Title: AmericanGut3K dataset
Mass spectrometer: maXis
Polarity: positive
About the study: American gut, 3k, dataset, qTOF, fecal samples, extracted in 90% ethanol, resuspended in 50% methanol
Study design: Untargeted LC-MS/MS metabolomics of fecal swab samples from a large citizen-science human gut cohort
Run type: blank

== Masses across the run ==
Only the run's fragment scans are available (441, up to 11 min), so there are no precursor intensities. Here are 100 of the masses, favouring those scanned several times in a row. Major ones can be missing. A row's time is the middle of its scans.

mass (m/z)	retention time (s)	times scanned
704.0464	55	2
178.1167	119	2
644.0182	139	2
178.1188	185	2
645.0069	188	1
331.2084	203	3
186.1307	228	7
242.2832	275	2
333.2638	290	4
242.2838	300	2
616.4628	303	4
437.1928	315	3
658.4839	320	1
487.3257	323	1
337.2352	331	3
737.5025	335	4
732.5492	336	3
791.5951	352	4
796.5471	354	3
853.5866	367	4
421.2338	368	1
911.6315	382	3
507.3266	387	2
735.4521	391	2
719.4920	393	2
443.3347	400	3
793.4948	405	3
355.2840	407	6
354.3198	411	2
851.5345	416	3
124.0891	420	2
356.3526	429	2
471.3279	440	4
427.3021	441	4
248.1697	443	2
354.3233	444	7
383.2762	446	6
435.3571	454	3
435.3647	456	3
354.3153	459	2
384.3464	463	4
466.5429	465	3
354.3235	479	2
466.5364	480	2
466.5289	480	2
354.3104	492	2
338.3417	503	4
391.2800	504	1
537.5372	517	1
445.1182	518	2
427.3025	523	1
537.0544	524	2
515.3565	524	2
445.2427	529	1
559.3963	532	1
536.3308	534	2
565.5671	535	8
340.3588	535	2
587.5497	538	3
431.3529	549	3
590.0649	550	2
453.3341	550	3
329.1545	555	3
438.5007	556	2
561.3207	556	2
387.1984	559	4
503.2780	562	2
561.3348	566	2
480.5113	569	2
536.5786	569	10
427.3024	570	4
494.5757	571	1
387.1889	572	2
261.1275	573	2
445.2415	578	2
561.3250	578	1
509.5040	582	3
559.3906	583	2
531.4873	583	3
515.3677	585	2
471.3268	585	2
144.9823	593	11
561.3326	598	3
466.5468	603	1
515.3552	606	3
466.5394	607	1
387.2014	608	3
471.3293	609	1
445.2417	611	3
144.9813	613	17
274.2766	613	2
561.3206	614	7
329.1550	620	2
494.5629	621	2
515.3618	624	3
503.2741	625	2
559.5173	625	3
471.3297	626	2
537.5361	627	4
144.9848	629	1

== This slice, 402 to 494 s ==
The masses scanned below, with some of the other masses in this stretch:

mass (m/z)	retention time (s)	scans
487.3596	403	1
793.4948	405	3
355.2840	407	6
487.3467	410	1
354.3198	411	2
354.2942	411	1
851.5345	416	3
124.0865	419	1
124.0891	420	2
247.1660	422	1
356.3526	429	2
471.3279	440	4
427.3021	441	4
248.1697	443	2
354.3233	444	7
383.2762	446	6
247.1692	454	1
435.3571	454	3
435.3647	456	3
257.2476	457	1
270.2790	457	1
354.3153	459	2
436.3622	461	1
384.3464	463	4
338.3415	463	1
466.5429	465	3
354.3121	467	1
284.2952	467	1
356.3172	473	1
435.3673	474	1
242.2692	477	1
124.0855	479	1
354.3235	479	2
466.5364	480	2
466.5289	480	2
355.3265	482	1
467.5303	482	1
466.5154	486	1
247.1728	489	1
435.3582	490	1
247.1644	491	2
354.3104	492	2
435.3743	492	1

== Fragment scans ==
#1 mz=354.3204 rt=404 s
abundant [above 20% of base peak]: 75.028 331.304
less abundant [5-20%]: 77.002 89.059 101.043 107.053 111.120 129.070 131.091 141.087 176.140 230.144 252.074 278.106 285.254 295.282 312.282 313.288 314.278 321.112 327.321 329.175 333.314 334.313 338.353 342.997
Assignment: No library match. Formula: undetermined. Precursor loses HF to 334.313. Low-mass fragments fit 129.070 C10H9+, 89.059 C4H9O2+.

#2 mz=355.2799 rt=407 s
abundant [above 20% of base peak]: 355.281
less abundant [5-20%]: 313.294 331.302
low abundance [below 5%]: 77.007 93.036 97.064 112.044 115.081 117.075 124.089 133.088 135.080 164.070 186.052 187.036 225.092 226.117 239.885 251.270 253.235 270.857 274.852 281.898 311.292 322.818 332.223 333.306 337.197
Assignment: Best ion formula, uncertain: C19H40NaO4+. This ion alone may not settle the call.

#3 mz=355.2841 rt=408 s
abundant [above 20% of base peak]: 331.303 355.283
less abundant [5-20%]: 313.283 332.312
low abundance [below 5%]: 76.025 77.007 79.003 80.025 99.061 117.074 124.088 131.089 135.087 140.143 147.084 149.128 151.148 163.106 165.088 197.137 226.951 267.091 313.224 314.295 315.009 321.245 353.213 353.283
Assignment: Composition C21H39O4+; not identified further. A better scan would help confirm this.

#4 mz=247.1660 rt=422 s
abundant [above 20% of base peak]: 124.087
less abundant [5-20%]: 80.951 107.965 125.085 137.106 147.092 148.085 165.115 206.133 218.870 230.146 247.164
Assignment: Best ion formula, uncertain: C12H19N6+. A better scan would help confirm this. Confidence 0.81.
Assigned peaks:
124.087: C6H10N3+
137.106: C8H13N2+
147.092: C9H11N2+
247.164: precursor

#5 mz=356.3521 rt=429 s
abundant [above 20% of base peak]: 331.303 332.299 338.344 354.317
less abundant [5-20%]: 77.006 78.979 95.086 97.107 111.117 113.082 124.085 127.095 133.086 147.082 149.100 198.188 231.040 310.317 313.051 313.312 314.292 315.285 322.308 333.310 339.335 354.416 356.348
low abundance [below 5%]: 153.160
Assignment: Composition C22H46NO2+; not identified further.

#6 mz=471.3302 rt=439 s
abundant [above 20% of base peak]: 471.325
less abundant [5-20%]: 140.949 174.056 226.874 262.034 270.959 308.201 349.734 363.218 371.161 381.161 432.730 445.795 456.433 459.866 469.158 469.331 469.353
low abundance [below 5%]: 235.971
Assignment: Best ion formula, uncertain: C24H48NaO7+. This ion alone may not settle the call.

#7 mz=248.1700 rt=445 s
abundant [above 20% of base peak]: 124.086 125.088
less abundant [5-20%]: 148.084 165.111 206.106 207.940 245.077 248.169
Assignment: Composition C12H19N6+; not identified further. What was isolated is the M+1 isotope of that ion. Confidence 0.94.

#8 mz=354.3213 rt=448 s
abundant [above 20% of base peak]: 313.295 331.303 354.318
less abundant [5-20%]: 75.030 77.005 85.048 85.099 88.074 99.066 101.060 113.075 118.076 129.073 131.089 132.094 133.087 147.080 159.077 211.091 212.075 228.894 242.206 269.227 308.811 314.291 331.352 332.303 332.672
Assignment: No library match. Formula: undetermined. Low-mass fragments fit 133.087 C6H13O3+, 101.060 C5H9O2+.

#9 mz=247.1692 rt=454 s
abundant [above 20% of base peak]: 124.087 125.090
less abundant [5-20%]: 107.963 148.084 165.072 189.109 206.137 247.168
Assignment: Best ion formula, uncertain: C16H23O2+. A better scan would help confirm this. Confidence 0.69.

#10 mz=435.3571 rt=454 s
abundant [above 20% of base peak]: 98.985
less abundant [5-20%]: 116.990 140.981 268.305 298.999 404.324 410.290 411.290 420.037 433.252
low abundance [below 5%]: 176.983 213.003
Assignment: [M+H]+ of C24H51O4P; a weak lead is Tris(2-ethylhexyl)phosphate, CCCCC(CC)COP(=O)(OCC(CC)CCCC)OCC(CC)CCCC or something close to it. Confidence 0.59. Class: Organic phosphoric acids and derivatives. A better scan would help confirm this.
Possible structures for C24H51O4P [M+H]+ (probability):
Tris(2-ethylhexyl)phosphate, CCCCC(CC)COP(=O)(OCC(CC)CCCC)OCC(CC)CCCC (0.35)
trioctyl phosphate, CCCCCCCCOP(=O)(OCCCCCCCC)OCCCCCCCC (0.04)
didodecyl hydrogen phosphate, CCCCCCCCCCCCOP(=O)(O)OCCCCCCCCCCCC (0.04)
something else (0.57)
Assigned peaks:
98.985: H4O4P+

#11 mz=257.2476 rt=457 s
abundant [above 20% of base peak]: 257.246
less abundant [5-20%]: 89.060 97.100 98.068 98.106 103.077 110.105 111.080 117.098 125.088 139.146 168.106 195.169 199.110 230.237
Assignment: Ion C16H33O2+, likely [M+H]+ of C16H32O2; structure open.

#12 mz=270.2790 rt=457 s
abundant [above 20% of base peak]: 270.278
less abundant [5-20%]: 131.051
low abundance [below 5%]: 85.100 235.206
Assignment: Composition C17H36NO+; not identified further.

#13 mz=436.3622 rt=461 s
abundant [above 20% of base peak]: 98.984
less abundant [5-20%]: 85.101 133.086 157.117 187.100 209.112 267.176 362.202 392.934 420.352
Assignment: Ion C24H52O4P+, likely [M+H]+ of C24H51O4P; structure open. What was isolated is the M+1 isotope of that ion. Confidence 0.74.

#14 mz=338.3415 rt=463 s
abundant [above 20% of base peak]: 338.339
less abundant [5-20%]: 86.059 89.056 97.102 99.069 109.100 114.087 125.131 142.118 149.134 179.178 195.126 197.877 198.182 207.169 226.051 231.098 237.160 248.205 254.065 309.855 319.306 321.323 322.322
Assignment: Composition C22H44NO+; not identified further. A better scan would help confirm this.

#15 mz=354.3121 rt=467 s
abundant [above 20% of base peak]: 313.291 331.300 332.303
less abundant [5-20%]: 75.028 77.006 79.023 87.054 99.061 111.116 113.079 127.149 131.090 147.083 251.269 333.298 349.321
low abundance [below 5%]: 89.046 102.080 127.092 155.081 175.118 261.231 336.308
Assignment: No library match. Formula: undetermined. Low-mass fragments fit 111.116 C8H15+, 87.054 C3H7N2O+.

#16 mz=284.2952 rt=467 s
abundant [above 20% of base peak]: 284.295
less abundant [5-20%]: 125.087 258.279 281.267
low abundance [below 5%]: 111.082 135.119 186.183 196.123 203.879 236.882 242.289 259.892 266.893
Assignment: Best ion formula, uncertain: C18H38NO+.

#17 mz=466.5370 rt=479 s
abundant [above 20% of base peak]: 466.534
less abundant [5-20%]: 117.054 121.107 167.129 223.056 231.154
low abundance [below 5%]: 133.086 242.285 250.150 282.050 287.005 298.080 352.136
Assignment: Best ion formula, uncertain: C32H68N+. A better scan would help confirm this.

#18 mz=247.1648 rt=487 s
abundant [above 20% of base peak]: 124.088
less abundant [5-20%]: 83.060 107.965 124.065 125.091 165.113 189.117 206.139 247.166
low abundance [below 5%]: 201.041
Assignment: The ion at 124.088 would be the monomer if this is a proton-bound dimer. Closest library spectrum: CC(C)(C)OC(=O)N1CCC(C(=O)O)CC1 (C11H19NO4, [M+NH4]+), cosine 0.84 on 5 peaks; too weak to name it. Ranked ion formulas (unconfirmed): C11H23N2O4+, score 0.28. Low-mass fragments fit 83.060 C4H7N2+.

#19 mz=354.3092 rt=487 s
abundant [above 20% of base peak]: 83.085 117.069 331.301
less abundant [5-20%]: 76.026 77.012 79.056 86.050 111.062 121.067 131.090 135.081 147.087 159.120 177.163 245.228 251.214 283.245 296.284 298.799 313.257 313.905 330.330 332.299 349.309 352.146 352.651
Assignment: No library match. Formula: undetermined. Low-mass fragments fit 135.081 C9H11O+, 117.069 C9H9+, 83.085 C6H11+.

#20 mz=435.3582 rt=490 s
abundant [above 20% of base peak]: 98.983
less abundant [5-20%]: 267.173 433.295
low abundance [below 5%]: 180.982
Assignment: Likely Tris(2-ethylhexyl)phosphate, CCCCC(CC)COP(=O)(OCC(CC)CCCC)OCC(CC)CCCC or a close isomer (C24H51O4P, [M+H]+). Confidence 0.74. Class: Organic phosphoric acids and derivatives. A better scan would help confirm this.
Possible structures for C24H51O4P [M+H]+ (probability):
Tris(2-ethylhexyl)phosphate, CCCCC(CC)COP(=O)(OCC(CC)CCCC)OCC(CC)CCCC (0.17)
something else (0.83)
Assigned peaks:
98.983: H4O4P+
267.173: C12H28O4P+

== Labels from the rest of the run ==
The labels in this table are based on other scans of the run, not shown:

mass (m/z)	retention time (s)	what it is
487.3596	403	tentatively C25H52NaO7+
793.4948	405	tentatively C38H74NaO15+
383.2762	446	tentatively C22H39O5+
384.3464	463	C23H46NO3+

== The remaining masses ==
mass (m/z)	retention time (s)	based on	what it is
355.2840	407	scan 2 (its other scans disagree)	tentatively C19H40NaO4+
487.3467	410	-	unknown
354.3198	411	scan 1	unknown
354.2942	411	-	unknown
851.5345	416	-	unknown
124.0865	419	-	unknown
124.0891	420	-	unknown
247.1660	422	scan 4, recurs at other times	tentatively C12H19N6+ (perhaps background, or a peak's tail)
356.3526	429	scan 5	probably C22H46NO2+
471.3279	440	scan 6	tentatively C24H48NaO7+
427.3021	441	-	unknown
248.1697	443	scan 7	perhaps an isotope peak of C12H19N6+
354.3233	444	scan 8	unknown
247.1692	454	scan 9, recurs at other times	tentatively C16H23O2+ (perhaps background, or a peak's tail)
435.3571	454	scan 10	tentatively Tris(2-ethylhexyl)phosphate or an isomer, C24H51O4P [M+H]+, usually a lab contaminant
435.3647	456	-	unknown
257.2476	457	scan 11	probably C16H32O2 [M+H]+
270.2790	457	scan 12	probably C17H36NO+
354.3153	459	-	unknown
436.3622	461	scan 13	perhaps an isotope peak of C24H52O4P+
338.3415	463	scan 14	probably C22H44NO+
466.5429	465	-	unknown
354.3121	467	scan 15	unknown
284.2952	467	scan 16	tentatively C18H38NO+
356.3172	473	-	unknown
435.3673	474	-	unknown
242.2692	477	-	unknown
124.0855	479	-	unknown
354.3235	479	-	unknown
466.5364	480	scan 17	tentatively C32H68N+
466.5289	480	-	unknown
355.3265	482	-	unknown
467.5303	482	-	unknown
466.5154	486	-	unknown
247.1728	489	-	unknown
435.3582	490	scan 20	likely Tris(2-ethylhexyl)phosphate or an isomer, C24H51O4P [M+H]+, usually a lab contaminant
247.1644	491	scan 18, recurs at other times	unknown (perhaps background, or a peak's tail)
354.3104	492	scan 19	unknown
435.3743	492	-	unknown